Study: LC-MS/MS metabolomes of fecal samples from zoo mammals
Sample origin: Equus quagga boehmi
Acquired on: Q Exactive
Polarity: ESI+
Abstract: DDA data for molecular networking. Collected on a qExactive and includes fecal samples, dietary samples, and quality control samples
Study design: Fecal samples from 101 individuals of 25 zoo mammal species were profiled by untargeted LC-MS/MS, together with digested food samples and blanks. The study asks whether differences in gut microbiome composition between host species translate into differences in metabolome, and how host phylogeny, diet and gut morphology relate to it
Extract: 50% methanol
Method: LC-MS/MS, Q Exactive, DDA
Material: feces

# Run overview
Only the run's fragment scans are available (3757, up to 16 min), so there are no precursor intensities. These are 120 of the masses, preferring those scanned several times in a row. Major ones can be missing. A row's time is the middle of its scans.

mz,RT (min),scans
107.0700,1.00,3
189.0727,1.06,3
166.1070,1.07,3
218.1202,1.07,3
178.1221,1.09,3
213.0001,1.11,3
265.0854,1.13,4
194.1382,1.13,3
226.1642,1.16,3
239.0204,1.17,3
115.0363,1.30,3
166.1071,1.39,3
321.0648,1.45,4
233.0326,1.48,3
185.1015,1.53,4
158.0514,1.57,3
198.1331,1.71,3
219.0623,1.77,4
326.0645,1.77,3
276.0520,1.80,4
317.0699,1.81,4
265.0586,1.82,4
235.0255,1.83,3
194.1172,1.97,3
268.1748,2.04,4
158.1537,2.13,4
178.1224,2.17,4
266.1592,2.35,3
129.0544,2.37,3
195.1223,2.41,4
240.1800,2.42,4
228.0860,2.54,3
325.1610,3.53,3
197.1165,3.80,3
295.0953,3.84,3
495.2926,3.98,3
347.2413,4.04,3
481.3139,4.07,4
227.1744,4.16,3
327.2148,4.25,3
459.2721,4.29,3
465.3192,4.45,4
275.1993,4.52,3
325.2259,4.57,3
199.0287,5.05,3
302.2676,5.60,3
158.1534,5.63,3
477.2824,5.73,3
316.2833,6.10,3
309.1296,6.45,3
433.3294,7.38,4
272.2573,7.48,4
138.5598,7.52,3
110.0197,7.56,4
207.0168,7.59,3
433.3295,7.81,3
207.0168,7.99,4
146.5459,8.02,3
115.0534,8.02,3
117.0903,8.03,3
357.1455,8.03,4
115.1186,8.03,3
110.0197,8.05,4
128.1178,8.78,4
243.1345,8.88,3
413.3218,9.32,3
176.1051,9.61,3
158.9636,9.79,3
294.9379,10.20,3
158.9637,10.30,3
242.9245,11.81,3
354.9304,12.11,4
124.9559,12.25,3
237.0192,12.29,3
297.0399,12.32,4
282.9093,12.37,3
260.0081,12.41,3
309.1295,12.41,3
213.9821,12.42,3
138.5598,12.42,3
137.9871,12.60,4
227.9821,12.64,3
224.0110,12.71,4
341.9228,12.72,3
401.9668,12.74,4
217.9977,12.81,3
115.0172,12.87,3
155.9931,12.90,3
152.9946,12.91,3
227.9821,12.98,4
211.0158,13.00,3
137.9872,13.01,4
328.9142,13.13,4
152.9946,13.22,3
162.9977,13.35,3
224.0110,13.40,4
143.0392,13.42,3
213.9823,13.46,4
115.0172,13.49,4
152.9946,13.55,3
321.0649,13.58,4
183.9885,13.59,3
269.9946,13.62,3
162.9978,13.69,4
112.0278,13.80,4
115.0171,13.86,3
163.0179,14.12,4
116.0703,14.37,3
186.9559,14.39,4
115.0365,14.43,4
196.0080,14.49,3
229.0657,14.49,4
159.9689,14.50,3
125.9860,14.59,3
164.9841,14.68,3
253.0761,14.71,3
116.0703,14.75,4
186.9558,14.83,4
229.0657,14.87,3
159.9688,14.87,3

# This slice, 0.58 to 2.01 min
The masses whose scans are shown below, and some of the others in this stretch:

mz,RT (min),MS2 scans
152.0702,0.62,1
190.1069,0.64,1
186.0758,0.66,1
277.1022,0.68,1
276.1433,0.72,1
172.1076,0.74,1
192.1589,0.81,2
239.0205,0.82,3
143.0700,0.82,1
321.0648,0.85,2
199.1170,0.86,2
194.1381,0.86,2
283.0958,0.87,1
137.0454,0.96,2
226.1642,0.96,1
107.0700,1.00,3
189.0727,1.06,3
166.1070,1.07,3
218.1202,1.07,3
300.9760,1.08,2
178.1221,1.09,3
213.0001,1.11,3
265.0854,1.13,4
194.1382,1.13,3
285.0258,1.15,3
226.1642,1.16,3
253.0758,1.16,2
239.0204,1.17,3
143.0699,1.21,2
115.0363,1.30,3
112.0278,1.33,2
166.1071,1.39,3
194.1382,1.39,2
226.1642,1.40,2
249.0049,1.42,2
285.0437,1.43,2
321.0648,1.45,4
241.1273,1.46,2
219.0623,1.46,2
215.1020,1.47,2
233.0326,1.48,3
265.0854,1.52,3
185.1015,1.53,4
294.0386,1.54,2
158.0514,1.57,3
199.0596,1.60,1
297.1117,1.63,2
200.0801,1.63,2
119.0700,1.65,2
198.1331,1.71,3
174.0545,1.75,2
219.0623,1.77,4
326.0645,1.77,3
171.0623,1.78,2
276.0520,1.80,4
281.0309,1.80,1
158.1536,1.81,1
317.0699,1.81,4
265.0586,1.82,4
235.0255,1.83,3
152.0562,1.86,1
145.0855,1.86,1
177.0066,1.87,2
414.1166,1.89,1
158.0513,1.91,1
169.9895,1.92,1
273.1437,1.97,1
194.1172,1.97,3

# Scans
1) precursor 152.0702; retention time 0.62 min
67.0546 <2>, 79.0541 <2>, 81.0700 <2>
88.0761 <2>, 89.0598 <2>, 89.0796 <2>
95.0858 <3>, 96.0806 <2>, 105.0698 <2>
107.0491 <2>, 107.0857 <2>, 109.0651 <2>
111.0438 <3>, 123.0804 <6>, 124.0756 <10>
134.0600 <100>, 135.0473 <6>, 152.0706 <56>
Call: Ion formula C8H10NO2+; adduct and structure open.
Annotated peaks: 152.0706 = precursor | 134.0600 = C8H8NO+ (loss of H2O) | 124.0756 = C7H10NO+ (loss of CO)

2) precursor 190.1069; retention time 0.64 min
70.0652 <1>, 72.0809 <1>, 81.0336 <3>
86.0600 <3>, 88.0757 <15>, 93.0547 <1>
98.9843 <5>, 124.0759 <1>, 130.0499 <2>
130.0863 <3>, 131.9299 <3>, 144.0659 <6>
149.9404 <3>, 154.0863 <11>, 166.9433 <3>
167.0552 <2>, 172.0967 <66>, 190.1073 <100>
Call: Ion formula C8H16NO4+; adduct and structure open.
Annotated peaks: 190.1073 = precursor | 172.0967 = C8H14NO3+ (loss of H2O) | 154.0863 = C8H12NO2+ (loss of 2 H2O) | 144.0659 = C6H10NO3+ (loss of C2H6O) | 130.0863 = C6H12NO2+ (loss of C2H4O2) | 88.0757 = C4H10NO+ | 86.0600 = C4H8NO+ | 81.0336 = C5H5O+

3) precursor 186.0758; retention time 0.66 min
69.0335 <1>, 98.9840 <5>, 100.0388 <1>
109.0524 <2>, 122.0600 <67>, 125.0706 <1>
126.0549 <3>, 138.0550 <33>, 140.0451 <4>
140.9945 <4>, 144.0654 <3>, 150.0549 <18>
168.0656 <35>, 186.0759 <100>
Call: C8H12NO4+; most likely C8H11NO4 as [M+H]+. No structure assigned.
Annotated peaks: 186.0759 = precursor | 168.0656 = C8H10NO3+ (loss of H2O) | 150.0549 = C8H8NO2+ (loss of 2 H2O) | 144.0654 = C6H10NO3+ (loss of C2H2O) | 138.0550 = C7H8NO2+ (loss of CH4O2) | 122.0600 = C7H8NO+ (loss of CH2O2 + H2O)

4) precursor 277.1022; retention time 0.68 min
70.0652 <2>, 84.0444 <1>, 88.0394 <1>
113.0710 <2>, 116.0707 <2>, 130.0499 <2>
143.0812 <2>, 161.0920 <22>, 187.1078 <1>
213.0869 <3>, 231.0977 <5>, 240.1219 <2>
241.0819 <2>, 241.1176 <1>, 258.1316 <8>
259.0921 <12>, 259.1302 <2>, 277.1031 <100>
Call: C10H17N2O7+; most likely C10H16N2O7 as [M+H]+. No structure assigned.
Annotated peaks: 277.1031 = precursor | 259.0921 = C10H15N2O6+ (loss of H2O) | 241.0819 = C10H13N2O5+ (loss of 2 H2O) | 231.0977 = C9H15N2O5+ (loss of CH2O2) | 213.0869 = C9H13N2O4+ (loss of CH2O2 + H2O) | 187.1078 = C8H15N2O3+ (loss of C2H2O4) | 161.0920 = C6H13N2O3+ | 143.0812 = C6H11N2O2+ | 130.0499 = C5H8NO3+ | 116.0707 = C5H10NO2+ | 113.0710 = C5H9N2O+ | 88.0394 = C3H6NO2+ | 84.0444 = C4H6NO+ | 70.0652 = C4H8N+

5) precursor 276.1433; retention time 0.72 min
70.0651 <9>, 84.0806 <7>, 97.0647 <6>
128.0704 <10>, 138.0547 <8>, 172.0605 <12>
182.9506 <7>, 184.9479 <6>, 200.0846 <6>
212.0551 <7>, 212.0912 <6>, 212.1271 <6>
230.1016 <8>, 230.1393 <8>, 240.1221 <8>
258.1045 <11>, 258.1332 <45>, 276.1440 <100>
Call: Ion formula C12H22NO6+; adduct and structure open.
Annotated peaks: 276.1440 = precursor | 258.1332 = C12H20NO5+ (loss of H2O) | 240.1221 = C12H18NO4+ (loss of 2 H2O) | 230.1393 = C11H20NO4+ (loss of CH2O2) | 230.1016 = C10H16NO5+ (loss of C2H6O) | 212.0912 = C10H14NO4+ | 172.0605 = C7H10NO4+ | 138.0547 = C7H8NO2+ | 128.0704 = C6H10NO2+ | 97.0647 = C6H9O+ | 84.0806 = C5H10N+ | 70.0651 = C4H8N+

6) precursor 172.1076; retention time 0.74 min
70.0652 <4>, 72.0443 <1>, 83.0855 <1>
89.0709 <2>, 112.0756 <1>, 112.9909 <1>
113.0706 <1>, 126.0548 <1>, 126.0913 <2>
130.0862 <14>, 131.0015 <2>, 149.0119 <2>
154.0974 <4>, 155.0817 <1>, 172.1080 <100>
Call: C7H14N3O2+; most likely C7H13N3O2 as [M+H]+. No structure assigned.
Annotated peaks: 172.1080 = precursor | 155.0817 = C7H11N2O2+ (loss of NH3) | 154.0974 = C7H12N3O+ (loss of H2O) | 130.0862 = C6H12NO2+ (loss of CH2N2) | 126.0548 = C6H8NO2+ (loss of CH6N2) | 112.0756 = C6H10NO+ (loss of CH4N2O) | 89.0709 = C3H9N2O+ (loss of C4H5NO) | 72.0443 = C3H6NO+ | 70.0652 = C4H8N+
Structure candidates for C7H13N3O2 [M+H]+, most likely first: 2-(1-carbamimidoylpyrrolidin-2-yl)acetic acid, N=C(N)N1CCCC1CC(=O)O: 50% | something else: 50%

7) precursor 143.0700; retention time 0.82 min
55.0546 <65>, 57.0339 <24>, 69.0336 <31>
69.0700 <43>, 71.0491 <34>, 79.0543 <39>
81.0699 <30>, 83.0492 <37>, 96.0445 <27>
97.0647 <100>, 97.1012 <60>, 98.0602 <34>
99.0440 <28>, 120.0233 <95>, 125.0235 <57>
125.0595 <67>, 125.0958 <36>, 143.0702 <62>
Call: Ion formula C7H11O3+; adduct and structure open.
Annotated peaks: 143.0702 = precursor | 125.0595 = C7H9O2+ (loss of H2O) | 99.0440 = C5H7O2+ (loss of C2H4O) | 97.0647 = C6H9O+ (loss of CH2O2) | 83.0492 = C5H7O+ (loss of C2H4O2) | 81.0699 = C6H9+ (loss of CH2O3) | 79.0543 = C6H7+ (loss of CH2O2 + H2O) | 71.0491 = C4H7O+ (loss of C3H4O2) | 69.0700 = C5H9+ (loss of C2H2O3) | 69.0336 = C4H5O+ (loss of C3H6O2) | 57.0339 = C3H5O+ (loss of C4H6O2) | 55.0546 = C4H7+ (loss of C3H4O3)

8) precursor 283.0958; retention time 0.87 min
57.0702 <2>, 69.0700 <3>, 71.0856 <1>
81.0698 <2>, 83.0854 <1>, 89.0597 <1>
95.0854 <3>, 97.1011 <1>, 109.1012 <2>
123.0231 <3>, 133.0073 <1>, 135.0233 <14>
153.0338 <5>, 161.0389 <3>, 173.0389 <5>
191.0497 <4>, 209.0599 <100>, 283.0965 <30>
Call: The ion is best explained as C17H15O4+.
Annotated peaks: 283.0965 = precursor | 209.0599 = C14H9O2+ (loss of C3H6O2)

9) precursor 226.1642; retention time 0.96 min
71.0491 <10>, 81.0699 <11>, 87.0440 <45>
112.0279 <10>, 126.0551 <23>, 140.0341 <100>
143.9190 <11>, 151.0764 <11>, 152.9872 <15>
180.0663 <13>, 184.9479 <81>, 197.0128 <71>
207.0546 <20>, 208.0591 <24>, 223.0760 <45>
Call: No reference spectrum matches. No formula scored well. By mass alone: 81.0699 C6H9+.

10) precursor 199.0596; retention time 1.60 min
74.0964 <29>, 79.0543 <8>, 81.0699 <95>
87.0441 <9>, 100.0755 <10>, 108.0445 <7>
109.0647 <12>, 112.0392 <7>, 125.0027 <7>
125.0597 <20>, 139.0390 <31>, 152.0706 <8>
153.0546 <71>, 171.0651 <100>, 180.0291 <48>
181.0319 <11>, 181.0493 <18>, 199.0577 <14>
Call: C9H11O5+; most likely C9H10O5 as [M+H]+. No structure assigned.
Annotated peaks: 199.0577 = precursor | 181.0493 = C9H9O4+ (loss of H2O) | 171.0651 = C8H11O4+ (loss of CO) | 153.0546 = C8H9O3+ (loss of CH2O2) | 139.0390 = C7H7O3+ (loss of C2H4O2) | 125.0597 = C7H9O2+ (loss of C2H2O3) | 109.0647 = C7H9O+ (loss of C2H2O4) | 87.0441 = C4H7O2+ | 81.0699 = C6H9+ | 79.0543 = C6H7+

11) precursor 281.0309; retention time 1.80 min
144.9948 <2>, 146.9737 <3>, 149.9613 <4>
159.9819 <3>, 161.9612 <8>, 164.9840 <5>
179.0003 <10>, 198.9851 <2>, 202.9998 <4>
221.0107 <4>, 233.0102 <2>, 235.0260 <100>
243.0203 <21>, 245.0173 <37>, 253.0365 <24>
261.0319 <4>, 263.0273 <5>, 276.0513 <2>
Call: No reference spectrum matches. No formula scored well. Losses from the precursor: CO to 253.0365, CH2O2 to 235.0260.

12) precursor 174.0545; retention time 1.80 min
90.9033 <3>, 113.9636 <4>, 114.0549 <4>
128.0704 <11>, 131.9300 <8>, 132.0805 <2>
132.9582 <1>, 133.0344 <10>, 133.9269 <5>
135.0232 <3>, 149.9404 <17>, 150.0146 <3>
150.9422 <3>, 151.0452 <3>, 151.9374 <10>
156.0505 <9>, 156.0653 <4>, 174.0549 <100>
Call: Ion formula probably C10H8NO2+. The call may need more than this one scan.

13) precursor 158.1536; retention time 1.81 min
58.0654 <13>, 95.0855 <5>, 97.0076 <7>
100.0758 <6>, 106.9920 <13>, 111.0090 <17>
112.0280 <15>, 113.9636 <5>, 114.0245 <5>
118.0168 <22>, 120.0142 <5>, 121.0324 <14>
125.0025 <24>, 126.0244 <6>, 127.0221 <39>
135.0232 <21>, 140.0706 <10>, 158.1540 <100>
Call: Ion formula probably C9H20NO+. The call may need more than this one scan. Some main peaks are unassigned, so the spectrum may be mixed.

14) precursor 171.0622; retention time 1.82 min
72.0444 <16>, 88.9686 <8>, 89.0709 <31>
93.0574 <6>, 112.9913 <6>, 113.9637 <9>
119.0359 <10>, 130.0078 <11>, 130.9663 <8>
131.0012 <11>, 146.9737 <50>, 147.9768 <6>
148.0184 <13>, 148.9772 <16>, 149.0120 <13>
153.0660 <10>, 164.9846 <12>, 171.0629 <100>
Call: Ion formula C6H12NaO4+; adduct and structure open. Another ion of the same compound would help confirm this.

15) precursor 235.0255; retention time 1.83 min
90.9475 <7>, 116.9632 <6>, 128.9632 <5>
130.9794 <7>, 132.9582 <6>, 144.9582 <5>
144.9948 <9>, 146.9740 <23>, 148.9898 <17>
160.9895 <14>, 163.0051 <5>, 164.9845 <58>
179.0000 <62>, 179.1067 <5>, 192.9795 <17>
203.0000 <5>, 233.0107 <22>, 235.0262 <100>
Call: Likely iron adduct ion: FeC7H15O5+.

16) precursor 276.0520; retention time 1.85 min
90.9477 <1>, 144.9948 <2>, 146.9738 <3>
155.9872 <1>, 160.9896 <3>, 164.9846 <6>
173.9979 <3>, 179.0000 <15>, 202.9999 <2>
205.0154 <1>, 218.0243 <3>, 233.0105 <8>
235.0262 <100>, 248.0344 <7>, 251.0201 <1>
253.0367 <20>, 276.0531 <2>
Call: Reads as metal adduct ion.

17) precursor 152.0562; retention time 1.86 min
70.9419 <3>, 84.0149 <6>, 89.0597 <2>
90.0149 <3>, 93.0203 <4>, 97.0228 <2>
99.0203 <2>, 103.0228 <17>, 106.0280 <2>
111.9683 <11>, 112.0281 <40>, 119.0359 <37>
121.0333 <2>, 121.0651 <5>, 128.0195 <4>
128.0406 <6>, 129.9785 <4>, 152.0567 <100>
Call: Reads as inorganic or metal-containing ion. A better scan would help confirm this.

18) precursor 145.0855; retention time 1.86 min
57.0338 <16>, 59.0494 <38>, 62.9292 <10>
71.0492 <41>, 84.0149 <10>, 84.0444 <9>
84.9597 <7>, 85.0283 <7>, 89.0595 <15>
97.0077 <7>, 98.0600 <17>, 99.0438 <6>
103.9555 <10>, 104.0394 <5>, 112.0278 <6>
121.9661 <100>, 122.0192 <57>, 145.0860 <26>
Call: Ion formula probably C7H13O3+. Some main peaks are unassigned, so the spectrum may be mixed.

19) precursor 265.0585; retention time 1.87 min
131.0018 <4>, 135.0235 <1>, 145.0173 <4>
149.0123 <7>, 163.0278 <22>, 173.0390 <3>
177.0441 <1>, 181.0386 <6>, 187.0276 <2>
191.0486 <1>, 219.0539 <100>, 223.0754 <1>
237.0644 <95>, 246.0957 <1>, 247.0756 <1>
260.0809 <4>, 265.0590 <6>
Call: Reads as metal adduct ion.

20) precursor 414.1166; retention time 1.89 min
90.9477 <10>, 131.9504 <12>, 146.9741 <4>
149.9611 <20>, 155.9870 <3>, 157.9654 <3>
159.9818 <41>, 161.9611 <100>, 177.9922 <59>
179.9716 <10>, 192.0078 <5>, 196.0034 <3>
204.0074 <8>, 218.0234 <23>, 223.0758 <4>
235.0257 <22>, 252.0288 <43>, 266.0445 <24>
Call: Likely iron adduct ion: FeC14H30O10+.

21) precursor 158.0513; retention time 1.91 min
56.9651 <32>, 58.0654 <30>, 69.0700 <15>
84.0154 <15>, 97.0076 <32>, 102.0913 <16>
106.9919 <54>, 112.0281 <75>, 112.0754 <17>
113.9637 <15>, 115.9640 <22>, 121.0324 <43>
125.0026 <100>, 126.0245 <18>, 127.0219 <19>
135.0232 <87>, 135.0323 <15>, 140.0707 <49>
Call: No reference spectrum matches. No formula scored well. Losses from the precursor: CH4O to 126.0245. By mass alone: 112.0754 C6H10NO+.

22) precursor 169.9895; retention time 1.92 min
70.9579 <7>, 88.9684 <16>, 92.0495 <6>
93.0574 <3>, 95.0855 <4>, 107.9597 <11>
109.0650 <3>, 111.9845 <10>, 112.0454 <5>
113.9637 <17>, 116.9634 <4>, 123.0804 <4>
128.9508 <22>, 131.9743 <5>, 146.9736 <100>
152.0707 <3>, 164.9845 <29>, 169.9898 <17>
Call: Reads as inorganic or metal-containing ion.

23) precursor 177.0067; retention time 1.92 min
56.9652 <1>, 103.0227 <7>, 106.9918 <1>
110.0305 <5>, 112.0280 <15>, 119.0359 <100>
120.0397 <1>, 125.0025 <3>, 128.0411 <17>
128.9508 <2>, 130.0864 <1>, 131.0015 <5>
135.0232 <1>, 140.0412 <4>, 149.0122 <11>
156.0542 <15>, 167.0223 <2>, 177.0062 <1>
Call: Reads as metal adduct ion. A better scan would help confirm this.

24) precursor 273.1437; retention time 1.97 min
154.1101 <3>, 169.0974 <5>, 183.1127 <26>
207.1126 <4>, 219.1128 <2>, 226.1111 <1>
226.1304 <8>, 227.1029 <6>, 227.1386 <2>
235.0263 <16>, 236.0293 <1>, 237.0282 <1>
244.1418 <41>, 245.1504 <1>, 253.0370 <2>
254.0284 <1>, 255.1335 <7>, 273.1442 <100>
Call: C12H21N2O5+; most likely C12H20N2O5 as [M+H]+. No structure assigned.
Annotated peaks: 273.1442 = precursor | 255.1335 = C12H19N2O4+ (loss of H2O) | 227.1386 = C11H19N2O3+ (loss of CH2O2) | 227.1029 = C10H15N2O4+ (loss of C2H6O) | 226.1304 = C11H18N2O3+• | 219.1128 = C12H15N2O2+ (loss of 3 H2O) | 207.1126 = C11H15N2O2+ | 183.1127 = C9H15N2O2+ (loss of C3H6O3) | 169.0974 = C8H13N2O2+

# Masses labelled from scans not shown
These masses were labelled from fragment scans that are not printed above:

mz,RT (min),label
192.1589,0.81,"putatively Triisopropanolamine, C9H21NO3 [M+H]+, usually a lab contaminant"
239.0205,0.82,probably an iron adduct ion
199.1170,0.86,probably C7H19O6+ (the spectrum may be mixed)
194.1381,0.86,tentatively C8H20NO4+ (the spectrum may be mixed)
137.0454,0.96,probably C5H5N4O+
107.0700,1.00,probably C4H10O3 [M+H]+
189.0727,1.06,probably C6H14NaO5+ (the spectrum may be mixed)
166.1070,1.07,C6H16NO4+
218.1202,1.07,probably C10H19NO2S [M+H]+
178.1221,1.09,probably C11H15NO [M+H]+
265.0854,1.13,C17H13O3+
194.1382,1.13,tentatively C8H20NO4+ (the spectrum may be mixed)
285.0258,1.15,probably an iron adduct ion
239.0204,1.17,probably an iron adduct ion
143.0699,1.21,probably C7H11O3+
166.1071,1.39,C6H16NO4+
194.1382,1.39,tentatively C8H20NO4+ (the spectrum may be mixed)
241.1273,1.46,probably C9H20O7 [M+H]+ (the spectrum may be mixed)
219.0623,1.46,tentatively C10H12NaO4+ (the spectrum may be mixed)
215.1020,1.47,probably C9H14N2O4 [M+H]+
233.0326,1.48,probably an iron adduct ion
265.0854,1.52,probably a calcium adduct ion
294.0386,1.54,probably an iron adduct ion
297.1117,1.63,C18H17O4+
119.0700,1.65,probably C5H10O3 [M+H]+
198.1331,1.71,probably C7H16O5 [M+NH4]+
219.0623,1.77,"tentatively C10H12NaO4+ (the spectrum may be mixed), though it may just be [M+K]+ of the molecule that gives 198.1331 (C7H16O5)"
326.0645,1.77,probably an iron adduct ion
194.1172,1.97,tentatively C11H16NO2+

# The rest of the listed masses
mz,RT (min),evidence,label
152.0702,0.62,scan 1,C8H10NO2+
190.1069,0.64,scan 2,C8H16NO4+
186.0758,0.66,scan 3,probably C8H11NO4 [M+H]+
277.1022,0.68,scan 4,probably C10H16N2O7 [M+H]+
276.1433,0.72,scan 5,C12H22NO6+
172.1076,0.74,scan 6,probably C7H13N3O2 [M+H]+
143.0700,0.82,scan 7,C7H11O3+
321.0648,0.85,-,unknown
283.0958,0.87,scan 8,C17H15O4+
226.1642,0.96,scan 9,unknown
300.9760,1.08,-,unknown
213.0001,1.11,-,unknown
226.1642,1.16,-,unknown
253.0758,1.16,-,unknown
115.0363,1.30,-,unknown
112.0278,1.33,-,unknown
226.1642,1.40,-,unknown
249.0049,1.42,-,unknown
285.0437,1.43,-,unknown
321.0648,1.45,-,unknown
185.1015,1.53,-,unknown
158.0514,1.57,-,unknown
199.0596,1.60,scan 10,probably C9H10O5 [M+H]+
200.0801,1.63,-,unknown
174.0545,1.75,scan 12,tentatively C10H8NO2+
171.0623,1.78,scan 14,probably C6H12NaO4+
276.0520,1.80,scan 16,probably a metal adduct ion
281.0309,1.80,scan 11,unknown
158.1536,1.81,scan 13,tentatively C9H20NO+ (the spectrum may be mixed)
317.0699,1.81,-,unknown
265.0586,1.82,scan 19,probably a metal adduct ion
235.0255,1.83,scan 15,probably an iron adduct ion
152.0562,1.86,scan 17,probably an inorganic or metal-containing ion
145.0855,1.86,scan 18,tentatively C7H13O3+ (the spectrum may be mixed)
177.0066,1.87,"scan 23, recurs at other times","probably a metal adduct ion (perhaps background, or a peak's tail)"
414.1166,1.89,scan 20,probably an iron adduct ion
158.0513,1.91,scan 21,unknown
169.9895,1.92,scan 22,probably an inorganic or metal-containing ion
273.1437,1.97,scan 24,probably C12H20N2O5 [M+H]+